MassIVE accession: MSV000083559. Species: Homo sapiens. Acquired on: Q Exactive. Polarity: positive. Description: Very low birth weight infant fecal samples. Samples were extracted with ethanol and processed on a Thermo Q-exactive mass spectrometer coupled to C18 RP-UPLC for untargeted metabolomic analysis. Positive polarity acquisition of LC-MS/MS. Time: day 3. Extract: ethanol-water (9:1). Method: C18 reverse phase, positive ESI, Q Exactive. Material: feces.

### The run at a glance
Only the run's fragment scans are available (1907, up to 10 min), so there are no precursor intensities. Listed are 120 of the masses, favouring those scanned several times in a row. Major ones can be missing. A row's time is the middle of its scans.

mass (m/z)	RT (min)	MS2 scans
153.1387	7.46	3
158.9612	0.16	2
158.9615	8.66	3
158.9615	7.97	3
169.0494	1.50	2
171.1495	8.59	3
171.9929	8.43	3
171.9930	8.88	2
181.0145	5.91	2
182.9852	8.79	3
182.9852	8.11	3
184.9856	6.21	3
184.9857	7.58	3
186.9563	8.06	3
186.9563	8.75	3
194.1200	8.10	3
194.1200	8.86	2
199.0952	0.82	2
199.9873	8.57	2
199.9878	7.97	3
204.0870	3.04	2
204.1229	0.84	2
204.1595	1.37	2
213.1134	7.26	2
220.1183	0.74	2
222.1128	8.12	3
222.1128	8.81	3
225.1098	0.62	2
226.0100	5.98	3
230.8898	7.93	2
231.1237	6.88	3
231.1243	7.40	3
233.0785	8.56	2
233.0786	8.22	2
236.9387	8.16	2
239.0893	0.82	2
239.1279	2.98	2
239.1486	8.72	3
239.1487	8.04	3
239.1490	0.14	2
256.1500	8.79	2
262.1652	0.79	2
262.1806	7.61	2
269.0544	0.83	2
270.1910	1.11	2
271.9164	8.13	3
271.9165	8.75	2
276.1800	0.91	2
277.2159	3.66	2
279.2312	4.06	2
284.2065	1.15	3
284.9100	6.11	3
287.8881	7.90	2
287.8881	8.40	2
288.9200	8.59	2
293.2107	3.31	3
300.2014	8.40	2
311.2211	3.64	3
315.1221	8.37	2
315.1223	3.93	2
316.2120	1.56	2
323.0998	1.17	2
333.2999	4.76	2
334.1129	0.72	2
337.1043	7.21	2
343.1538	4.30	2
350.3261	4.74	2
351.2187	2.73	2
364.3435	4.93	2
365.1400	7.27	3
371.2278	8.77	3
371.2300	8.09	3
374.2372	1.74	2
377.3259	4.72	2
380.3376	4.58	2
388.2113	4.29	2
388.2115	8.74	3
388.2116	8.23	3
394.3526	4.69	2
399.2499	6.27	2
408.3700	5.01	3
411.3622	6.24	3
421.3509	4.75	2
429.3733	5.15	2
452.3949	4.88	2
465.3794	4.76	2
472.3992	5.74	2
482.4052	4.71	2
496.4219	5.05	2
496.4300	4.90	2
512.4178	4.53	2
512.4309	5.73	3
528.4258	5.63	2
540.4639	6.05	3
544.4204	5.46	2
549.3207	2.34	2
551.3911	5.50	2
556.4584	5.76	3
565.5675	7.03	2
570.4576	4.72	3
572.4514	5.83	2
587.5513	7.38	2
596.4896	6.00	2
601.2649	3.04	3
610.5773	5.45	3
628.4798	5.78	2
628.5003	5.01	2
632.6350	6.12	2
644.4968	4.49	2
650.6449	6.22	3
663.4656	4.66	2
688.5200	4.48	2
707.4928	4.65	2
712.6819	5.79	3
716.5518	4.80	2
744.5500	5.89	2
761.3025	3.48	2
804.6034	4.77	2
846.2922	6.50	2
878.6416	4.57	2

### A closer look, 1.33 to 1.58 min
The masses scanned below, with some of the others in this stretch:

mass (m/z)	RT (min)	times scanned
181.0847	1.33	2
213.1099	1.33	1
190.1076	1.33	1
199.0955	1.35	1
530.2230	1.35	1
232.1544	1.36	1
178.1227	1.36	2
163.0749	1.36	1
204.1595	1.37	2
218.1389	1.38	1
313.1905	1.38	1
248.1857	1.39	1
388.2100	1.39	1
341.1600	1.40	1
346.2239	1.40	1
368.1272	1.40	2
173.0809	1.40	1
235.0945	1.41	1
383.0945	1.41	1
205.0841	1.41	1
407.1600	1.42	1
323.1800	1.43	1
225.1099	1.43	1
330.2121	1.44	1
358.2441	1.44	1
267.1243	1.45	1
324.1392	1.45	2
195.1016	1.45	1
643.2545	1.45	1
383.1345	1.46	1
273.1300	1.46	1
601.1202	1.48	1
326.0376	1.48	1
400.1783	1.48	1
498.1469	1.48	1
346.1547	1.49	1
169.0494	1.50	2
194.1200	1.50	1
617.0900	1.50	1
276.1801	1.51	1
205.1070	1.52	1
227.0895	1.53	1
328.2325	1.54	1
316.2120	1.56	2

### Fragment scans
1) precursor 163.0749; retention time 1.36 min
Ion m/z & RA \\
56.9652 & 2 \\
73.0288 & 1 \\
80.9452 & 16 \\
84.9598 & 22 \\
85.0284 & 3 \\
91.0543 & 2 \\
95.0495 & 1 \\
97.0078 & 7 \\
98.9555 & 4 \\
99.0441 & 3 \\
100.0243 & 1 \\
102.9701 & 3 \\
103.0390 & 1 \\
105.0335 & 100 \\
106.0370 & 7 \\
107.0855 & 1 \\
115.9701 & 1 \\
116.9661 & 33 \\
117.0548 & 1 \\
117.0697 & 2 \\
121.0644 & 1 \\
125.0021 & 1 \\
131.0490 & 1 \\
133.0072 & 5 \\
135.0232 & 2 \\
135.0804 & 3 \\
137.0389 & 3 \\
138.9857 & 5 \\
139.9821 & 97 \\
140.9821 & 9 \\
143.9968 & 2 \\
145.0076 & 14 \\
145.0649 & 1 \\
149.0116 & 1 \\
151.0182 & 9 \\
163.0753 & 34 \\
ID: Ion formula C10H11O2+; adduct and structure open. Some main peaks are unassigned, so the spectrum may be mixed.

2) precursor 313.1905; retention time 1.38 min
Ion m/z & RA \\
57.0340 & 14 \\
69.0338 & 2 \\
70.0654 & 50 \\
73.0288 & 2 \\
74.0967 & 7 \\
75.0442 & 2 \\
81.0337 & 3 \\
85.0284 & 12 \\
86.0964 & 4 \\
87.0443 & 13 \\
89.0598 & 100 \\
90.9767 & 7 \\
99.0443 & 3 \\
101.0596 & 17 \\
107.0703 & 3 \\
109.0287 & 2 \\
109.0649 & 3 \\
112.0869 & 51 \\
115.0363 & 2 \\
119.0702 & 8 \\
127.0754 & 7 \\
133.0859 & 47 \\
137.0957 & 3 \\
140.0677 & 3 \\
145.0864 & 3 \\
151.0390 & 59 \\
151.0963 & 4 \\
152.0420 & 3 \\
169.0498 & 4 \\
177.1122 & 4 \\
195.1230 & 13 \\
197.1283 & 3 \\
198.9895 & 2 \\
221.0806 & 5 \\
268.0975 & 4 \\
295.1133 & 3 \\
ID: Low-mass fragments fit 119.0702 C5H11O3+, 89.0598 C4H9O2+, 87.0443 C4H7O2+, 85.0284 C4H5O2+, 74.0967 C4H12N+, 70.0654 C4H8N+, 57.0340 C3H5O+. Often a marker: 89.0598 (polyethylene glycol unit), 70.0654 (proline immonium); isomers are possible. Formula: undetermined. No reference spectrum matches.

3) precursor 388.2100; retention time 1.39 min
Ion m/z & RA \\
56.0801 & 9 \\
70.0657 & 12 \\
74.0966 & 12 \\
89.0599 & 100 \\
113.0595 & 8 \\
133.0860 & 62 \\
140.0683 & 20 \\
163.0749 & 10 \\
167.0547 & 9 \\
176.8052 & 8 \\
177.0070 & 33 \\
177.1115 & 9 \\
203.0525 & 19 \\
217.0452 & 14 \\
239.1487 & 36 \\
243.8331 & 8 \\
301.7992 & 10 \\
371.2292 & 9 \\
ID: Best ion formula, uncertain: C22H30NO5+. This scan alone may not settle the call. (p = 0.71).
Peak formulas, by exact mass:
70.0657: C4H8N+
74.0966: C4H12N+
113.0595: C6H9O2+
163.0749: C10H11O2+

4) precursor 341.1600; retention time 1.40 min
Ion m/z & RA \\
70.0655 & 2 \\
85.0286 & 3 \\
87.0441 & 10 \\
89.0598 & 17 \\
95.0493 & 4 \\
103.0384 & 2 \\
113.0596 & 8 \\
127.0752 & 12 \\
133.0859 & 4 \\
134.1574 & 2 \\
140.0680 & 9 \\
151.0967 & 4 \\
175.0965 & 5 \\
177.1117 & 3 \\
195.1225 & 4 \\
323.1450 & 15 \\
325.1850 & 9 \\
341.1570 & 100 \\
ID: Low-mass fragments fit 103.0384 C4H7O3+, 89.0598 C4H9O2+, 87.0441 C4H7O2+, 85.0286 C4H5O2+, 70.0655 C4H8N+. Often a marker: 89.0598 (polyethylene glycol unit); isomers are possible. Formula: undetermined. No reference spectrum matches.

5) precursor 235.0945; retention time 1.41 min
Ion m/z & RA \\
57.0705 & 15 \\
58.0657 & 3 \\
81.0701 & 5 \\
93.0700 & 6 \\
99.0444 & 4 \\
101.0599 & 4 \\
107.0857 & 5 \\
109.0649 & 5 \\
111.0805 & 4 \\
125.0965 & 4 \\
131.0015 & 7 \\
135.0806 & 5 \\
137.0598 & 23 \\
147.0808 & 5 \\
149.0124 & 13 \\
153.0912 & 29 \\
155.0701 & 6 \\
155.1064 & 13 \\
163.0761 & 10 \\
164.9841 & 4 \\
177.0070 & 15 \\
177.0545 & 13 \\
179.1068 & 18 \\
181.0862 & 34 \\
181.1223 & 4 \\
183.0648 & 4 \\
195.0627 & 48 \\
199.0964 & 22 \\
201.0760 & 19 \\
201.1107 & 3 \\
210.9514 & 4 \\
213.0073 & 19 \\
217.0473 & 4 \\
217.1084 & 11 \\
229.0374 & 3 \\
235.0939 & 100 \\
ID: Best ion formula, uncertain: C11H16NaO4+. (p = 0.63).
Peak formulas, by exact mass:
57.0705: C4H9+
81.0701: C6H9+
93.0700: C7H9+
99.0444: C5H7O2+
101.0599: C5H9O2+
107.0857: C8H11+
109.0649: C7H9O+
111.0805: C7H11O+
125.0965: C8H13O+
135.0806: C9H11O+
137.0598: C8H9O2+ (loss of C3H7NaO2)
147.0808: C10H11O+
153.0912: C9H13O2+ (loss of C2H3NaO2)
155.0701: C8H11O3+ (loss of C3H5NaO)
155.1064: C9H15O2+ (loss of C2HNaO2)
163.0761: C10H11O2+
181.0862: C10H13O3+ (loss of CH3NaO)
183.0648: C9H11O4+ (loss of C2H5Na)
195.0627: C8H12NaO4+ (loss of C3H4)
199.0964: C10H15O4+ (loss of CHNa)
235.0939: C11H16NaO4+ (precursor)

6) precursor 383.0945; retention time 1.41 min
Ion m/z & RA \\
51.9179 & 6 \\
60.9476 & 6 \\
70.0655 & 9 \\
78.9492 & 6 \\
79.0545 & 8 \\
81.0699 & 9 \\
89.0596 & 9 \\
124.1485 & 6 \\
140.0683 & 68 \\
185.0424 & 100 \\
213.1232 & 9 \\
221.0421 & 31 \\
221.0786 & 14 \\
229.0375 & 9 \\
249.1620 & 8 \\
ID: Losses from the precursor: C6H10O5 to 221.0421. Low-mass fragments fit 89.0596 C4H9O2+, 81.0699 C6H9+, 79.0545 C6H7+, 70.0655 C4H8N+. Formula: undetermined. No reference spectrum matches.

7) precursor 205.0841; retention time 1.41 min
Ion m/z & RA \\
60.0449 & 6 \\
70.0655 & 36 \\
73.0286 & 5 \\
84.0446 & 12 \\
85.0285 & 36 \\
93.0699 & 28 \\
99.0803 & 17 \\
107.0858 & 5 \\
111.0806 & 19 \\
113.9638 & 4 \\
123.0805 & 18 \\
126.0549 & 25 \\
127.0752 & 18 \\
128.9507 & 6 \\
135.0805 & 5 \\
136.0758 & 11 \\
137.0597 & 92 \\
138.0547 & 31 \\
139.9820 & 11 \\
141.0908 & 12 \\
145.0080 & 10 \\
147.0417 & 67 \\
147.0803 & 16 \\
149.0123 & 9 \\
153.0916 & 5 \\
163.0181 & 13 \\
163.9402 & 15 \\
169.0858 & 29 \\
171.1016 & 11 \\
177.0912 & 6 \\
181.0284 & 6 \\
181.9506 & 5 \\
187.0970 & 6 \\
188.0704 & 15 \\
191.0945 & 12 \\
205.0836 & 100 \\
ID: Low-mass fragments fit 107.0858 C8H11+, 93.0699 C7H9+, 85.0285 C4H5O2+, 84.0446 C4H6NO+, 73.0286 C3H5O2+, 70.0655 C4H8N+, 60.0449 C2H6NO+. Often a marker: 70.0655 (proline immonium); isomers are possible. Formula: undetermined. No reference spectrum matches.

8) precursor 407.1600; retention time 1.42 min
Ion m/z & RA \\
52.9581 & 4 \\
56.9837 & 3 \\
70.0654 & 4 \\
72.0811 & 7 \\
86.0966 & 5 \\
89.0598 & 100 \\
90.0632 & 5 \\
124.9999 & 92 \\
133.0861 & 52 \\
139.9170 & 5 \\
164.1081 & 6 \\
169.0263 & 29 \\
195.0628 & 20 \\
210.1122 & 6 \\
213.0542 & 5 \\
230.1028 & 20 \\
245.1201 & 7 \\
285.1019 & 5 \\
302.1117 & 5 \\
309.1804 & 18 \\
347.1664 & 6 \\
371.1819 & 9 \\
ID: Low-mass fragments fit 164.1081 C10H14NO+, 89.0598 C4H9O2+, 72.0811 C4H10N+. Often a marker: 89.0598 (polyethylene glycol unit); isomers are possible. Formula: undetermined. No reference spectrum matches.

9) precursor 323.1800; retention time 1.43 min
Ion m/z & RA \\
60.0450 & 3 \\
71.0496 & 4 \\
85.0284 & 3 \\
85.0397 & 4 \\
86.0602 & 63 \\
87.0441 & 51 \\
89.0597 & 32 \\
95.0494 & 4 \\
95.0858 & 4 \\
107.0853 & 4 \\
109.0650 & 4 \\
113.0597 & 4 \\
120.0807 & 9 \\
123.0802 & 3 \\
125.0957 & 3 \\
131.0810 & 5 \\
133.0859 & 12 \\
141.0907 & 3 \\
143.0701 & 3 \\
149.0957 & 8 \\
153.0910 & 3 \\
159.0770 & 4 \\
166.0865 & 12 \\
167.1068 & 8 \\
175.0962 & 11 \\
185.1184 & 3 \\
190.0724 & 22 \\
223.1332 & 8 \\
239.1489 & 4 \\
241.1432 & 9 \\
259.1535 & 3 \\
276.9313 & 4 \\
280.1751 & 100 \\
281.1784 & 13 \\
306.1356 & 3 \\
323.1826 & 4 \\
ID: Losses from the precursor: HNCO to 280.1751. Low-mass fragments fit 131.0810 C5H11N2O2+, 120.0807 C8H10N+, 89.0597 C4H9O2+, 87.0441 C4H7O2+, 86.0602 C4H8NO+. Often a marker: 89.0597 (polyethylene glycol unit); isomers are possible. Ranked ion formulas (unconfirmed): C13H27N2O7+ 0.13. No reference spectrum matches.

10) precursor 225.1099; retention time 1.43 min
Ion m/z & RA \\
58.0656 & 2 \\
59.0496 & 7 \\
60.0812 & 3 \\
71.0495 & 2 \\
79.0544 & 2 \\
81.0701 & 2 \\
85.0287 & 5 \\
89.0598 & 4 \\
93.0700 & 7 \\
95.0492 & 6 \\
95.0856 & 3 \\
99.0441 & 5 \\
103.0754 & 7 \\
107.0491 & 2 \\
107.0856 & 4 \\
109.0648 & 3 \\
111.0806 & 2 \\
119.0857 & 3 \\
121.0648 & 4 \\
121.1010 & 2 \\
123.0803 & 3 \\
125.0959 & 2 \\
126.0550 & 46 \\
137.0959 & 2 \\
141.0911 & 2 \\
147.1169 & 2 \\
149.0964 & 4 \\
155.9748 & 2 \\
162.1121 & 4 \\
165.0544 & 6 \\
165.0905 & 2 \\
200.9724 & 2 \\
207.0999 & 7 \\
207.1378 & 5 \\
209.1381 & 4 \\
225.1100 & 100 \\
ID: Best ion formula, uncertain: C10H18NaO4+. This scan alone may not settle the call.

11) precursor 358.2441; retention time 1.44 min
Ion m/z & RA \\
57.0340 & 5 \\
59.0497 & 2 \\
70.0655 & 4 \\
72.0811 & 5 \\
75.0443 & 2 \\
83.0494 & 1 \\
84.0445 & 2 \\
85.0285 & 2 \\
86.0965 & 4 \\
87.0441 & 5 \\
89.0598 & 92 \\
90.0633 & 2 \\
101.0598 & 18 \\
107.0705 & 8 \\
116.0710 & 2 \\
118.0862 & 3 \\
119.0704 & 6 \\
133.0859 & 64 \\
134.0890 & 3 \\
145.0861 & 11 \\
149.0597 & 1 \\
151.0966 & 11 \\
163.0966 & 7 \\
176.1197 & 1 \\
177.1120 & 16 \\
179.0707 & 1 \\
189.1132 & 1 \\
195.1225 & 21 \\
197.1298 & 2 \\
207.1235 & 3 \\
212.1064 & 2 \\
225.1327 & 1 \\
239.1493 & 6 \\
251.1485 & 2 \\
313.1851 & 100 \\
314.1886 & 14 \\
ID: Ion C15H36NO8+, likely [M+NH4]+ of C15H32O8; structure open. (p = 0.82).
Peak formulas, by exact mass:
57.0340: C3H5O+
87.0441: C4H7O2+
89.0598: C4H9O2+
101.0598: C5H9O2+
107.0705: C4H11O3+
119.0704: C5H11O3+
133.0859: C6H13O3+
145.0861: C7H13O3+
151.0966: C6H15O4+
163.0966: C7H15O4+
177.1120: C8H17O4+
195.1225: C8H19O5+
239.1493: C10H23O6+
313.1851: C13H29O8+ (loss of C2H7N)

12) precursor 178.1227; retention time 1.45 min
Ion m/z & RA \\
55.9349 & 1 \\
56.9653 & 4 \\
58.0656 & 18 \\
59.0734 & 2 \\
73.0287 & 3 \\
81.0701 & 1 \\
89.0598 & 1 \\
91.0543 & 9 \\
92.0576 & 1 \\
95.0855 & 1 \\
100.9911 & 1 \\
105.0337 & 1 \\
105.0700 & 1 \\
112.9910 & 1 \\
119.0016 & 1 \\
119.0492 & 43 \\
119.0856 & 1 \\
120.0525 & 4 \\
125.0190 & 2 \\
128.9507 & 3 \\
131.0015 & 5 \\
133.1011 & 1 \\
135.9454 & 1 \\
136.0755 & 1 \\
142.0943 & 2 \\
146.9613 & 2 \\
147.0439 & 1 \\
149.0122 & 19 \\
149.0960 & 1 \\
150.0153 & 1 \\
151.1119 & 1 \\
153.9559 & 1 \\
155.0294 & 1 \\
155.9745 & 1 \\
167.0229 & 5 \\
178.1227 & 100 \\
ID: Tentatively trimethyl(phenacyl)azanium, C[N+](C)(C)CC(=O)c1ccccc1 or a related isomer (C11H16NO, [M]+). (p = 0.51).
Peak formulas, by exact mass:
58.0656: C3H8N+
91.0543: C7H7+ (loss of C4H9NO)
119.0492: C8H7O+ (loss of C3H9N)
178.1227: C11H16NO+ (precursor)
Ranked candidates for C11H16NO [M]+:
trimethyl(phenacyl)azanium, C[N+](C)(C)CC(=O)c1ccccc1: 50%
none of these: 50%

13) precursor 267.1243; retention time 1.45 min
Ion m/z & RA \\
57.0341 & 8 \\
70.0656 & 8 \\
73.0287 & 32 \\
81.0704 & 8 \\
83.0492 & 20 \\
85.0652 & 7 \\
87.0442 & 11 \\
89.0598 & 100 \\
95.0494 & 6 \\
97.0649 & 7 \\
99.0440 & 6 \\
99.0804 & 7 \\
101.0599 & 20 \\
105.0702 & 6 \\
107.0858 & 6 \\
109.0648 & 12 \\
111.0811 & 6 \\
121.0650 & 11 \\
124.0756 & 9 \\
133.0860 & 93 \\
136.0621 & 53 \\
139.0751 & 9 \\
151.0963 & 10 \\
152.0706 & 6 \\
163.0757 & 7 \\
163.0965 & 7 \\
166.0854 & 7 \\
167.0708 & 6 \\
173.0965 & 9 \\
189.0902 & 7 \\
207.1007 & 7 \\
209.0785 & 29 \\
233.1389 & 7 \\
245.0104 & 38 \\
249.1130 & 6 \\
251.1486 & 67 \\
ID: Low-mass fragments fit 111.0811 C7H11O+, 107.0858 C8H11+, 105.0702 C8H9+, 89.0598 C4H9O2+, 87.0442 C4H7O2+, 85.0652 C5H9O+, 81.0704 C6H9+, 73.0287 C3H5O2+, 70.0656 C4H8N+, 57.0341 C3H5O+. Often a marker: 89.0598 (polyethylene glycol unit); isomers are possible. Formula: undetermined. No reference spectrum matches.

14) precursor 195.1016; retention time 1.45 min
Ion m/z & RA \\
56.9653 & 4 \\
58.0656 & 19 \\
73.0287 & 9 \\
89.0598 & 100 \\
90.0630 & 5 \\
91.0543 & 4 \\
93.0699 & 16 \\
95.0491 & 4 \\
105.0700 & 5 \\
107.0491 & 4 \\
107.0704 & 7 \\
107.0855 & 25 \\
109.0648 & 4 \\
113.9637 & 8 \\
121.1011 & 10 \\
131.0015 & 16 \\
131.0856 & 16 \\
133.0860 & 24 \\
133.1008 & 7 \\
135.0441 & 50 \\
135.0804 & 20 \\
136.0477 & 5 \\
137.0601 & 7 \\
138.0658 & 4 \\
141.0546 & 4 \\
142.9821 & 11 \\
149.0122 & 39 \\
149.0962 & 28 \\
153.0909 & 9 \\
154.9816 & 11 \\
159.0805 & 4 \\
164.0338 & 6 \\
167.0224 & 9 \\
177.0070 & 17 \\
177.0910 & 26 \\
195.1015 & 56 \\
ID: Ion C11H15O3+, likely [M+H]+ of C11H14O3; structure open. (p = 0.87).
Peak formulas, by exact mass:
73.0287: C3H5O2+
91.0543: C7H7+
93.0699: C7H9+
105.0700: C8H9+ (loss of C3H6O3)
107.0491: C7H7O+ (loss of C4H8O2)
107.0704: C4H11O3+ (loss of C7H4)
107.0855: C8H11+ (loss of C3H4O3)
109.0648: C7H9O+ (loss of C4H6O2)
121.1011: C9H13+ (loss of C2H2O3)
131.0856: C10H11+ (loss of CH2O2 + H2O)
133.1008: C10H13+ (loss of CH2O3)
135.0441: C8H7O2+ (loss of C3H8O)
135.0804: C9H11O+ (loss of C2H4O2)
137.0601: C8H9O2+ (loss of C3H6O)
141.0546: C7H9O3+ (loss of C4H6)
149.0962: C10H13O+ (loss of CH2O2)
153.0909: C9H13O2+ (loss of C2H2O)
159.0805: C11H11O+ (loss of 2 H2O)
177.0910: C11H13O2+ (loss of H2O)
195.1015: C11H15O3+ (precursor)

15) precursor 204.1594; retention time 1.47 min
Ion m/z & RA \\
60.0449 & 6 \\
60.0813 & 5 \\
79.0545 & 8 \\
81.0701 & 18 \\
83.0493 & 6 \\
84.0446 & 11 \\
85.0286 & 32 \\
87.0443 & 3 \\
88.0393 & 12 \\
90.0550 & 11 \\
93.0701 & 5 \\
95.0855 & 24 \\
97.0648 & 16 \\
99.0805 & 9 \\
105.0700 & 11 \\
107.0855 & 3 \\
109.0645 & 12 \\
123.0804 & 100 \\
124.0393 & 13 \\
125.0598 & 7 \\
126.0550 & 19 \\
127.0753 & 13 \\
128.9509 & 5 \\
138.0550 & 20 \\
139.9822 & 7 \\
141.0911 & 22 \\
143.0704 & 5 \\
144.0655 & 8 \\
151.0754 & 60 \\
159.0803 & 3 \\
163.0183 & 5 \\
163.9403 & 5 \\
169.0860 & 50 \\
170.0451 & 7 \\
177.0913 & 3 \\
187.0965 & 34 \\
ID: Ion C10H22NO3+, likely [M+NH4]+ of C10H18O3; structure open. (p = 0.75).
Peak formulas, by exact mass:
79.0545: C6H7+
81.0701: C6H9+
83.0493: C5H7O+
85.0286: C4H5O2+
93.0701: C7H9+
95.0855: C7H11+
97.0648: C6H9O+
99.0805: C6H11O+
105.0700: C8H9+
109.0645: C7H9O+
123.0804: C8H11O+
127.0753: C7H11O2+
141.0911: C8H13O2+

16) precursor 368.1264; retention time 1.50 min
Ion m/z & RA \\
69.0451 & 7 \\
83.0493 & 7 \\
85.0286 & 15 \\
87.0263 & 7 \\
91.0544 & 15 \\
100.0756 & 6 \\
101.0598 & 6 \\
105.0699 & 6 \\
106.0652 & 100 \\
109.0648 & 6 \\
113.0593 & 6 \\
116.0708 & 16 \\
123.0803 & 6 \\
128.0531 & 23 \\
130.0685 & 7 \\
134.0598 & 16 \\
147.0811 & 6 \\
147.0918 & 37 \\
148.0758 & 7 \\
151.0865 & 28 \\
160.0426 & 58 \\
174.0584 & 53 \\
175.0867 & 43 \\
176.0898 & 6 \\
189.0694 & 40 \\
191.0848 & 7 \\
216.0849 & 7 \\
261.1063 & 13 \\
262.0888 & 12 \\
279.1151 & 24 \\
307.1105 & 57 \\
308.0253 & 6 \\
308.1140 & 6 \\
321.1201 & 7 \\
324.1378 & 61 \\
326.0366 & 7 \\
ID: Tentatively CC1(C)SC(C(NC(=O)C(N)c2ccccc2)C(=O)O)NC1C(=O)O or a related isomer (C16H21N3O5S, [M+H]+). (p = 0.58). Likely class: Carboxylic acids and derivatives.
Peak formulas, by exact mass:
69.0451: C3H5N2+
83.0493: C5H7O+
85.0286: C4H5O2+
87.0263: C4H7S+
91.0544: C7H7+
100.0756: C5H10NO+
101.0598: C5H9O2+
105.0699: C8H9+
106.0652: C7H8N+
109.0648: C7H9O+
113.0593: C6H9O2+
116.0708: C5H10NO2+
123.0803: C8H11O+
128.0531: C6H10NS+
130.0685: C6H12NS+
134.0598: C8H8NO+
147.0811: C10H11O+
147.0918: C9H11N2+
148.0758: C9H10NO+
151.0865: C8H11N2O+
160.0426: C6H10NO2S+
174.0584: C7H12NO2S+
175.0867: C10H11N2O+
216.0849: C13H14NS+
261.1063: C14H17N2OS+
262.0888: C14H16NO2S+
279.1151: C14H19N2O2S+ (loss of C2H3NO3)
307.1105: C15H19N2O3S+ (loss of CH3NO2)
324.1378: C15H22N3O3S+ (loss of CO2)

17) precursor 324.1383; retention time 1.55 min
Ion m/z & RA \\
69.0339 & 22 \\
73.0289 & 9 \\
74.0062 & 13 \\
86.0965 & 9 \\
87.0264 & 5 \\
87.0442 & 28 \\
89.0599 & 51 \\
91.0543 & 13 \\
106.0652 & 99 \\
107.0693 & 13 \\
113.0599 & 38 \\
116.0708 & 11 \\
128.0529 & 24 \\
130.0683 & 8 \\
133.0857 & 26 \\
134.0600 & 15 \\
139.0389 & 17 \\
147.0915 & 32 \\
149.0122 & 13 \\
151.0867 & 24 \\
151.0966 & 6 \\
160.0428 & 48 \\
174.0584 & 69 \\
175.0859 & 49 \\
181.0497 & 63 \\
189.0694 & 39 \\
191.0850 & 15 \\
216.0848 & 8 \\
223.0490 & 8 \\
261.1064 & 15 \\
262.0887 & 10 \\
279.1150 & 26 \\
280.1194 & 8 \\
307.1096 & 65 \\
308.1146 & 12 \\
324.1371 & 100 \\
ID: Tentatively CC1(C)SC(CNC(=O)C(N)c2ccccc2)NC1C(=O)O (C15H21N3O3S, [M+H]+). (p = 0.62). Likely class: Carboxylic acids and derivatives. This scan alone may not settle the call.
Peak formulas, by exact mass:
69.0339: C4H5O+
73.0289: C3H5O2+
74.0062: C2H4NS+
86.0965: C5H12N+
87.0264: C4H7S+
87.0442: C4H7O2+
91.0543: C7H7+
106.0652: C7H8N+
113.0599: C6H9O2+
116.0708: C5H10NO2+
128.0529: C6H10NS+
130.0683: C6H12NS+
134.0600: C8H8NO+
139.0389: C7H7O3+
147.0915: C9H11N2+
151.0867: C8H11N2O+
160.0428: C6H10NO2S+
174.0584: C7H12NO2S+
175.0859: C10H11N2O+
189.0694: C7H13N2O2S+
191.0850: C7H15N2O2S+
216.0848: C13H14NS+
261.1064: C14H17N2OS+ (loss of CH5NO2)
262.0887: C14H16NO2S+ (loss of CH6N2O)
279.1150: C14H19N2O2S+ (loss of CH3NO)
307.1096: C15H19N2O3S+ (loss of NH3)
324.1371: C15H22N3O3S+ (precursor)
Ranked candidates for C15H21N3O3S [M+H]+:
CC1(C)SC(CNC(=O)C(N)c2ccccc2)NC1C(=O)O: 62%
none of these: 38%

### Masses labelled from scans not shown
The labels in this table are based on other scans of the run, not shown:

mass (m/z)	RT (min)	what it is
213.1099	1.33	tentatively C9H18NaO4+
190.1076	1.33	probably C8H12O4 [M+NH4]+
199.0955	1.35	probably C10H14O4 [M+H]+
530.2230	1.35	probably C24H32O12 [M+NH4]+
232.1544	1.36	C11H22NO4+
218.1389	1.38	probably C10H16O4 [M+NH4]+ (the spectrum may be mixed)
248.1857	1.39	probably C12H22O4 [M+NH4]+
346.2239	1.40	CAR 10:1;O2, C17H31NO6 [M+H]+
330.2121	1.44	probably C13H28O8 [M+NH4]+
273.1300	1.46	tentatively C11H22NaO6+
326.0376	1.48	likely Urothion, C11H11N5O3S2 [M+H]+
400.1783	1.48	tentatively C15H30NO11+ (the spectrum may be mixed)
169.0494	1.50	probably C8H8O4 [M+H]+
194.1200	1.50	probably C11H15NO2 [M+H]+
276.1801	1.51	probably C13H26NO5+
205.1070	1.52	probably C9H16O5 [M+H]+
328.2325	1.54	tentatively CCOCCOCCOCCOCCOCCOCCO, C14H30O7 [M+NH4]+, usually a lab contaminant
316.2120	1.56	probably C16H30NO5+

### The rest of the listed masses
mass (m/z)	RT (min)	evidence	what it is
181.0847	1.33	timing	probably [M+H-H2O]+ of the molecule that gives 199.0955 (C10H14O4)
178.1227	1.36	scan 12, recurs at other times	tentatively trimethyl(phenacyl)azanium or an isomer, C11H16NO [M]+ (perhaps background, or a peak's tail)
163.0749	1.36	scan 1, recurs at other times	probably C10H11O2+ (the spectrum may be mixed) (perhaps background, or a peak's tail)
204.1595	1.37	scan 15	probably C10H18O3 [M+NH4]+
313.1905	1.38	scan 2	no label
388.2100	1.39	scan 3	tentatively C22H30NO5+
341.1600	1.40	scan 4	no label
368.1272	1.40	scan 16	tentatively CC1(C)SC(C(NC(=O)C(N)c2ccccc2)C(=O)O)NC1C(=O)O or an isomer, C16H21N3O5S [M+H]+
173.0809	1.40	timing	probably [M+H]+ of the molecule that gives 190.1076 (C8H12O4)
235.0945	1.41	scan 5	tentatively C11H16NaO4+
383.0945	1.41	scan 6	no label
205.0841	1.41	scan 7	no label
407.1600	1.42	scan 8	no label
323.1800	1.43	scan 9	no label
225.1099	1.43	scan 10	tentatively C10H18NaO4+
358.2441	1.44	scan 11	probably C15H32O8 [M+NH4]+
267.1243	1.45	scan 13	no label
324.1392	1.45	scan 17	tentatively CC1(C)SC(CNC(=O)C(N)c2ccccc2)NC1C(=O)O, C15H21N3O3S [M+H]+
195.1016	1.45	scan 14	probably C11H14O3 [M+H]+
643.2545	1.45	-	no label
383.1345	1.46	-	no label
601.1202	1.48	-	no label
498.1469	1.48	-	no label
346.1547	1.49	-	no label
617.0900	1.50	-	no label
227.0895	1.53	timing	probably [M+Na]+ of the molecule that gives 205.1070 (C9H16O5)

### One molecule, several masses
- At 1.33 min, 2 masses probably come from one molecule, C8H12O4: 190.1076 [M+NH4]+ and 173.0809 [M+H]+.
- At 1.35 min, 2 masses probably come from one molecule, C10H14O4: 199.0955 [M+H]+ and 181.0847 [M+H-H2O]+.
- At 1.52 min, 2 masses probably come from one molecule, C9H16O5: 205.1070 [M+H]+ and 227.0895 [M+Na]+.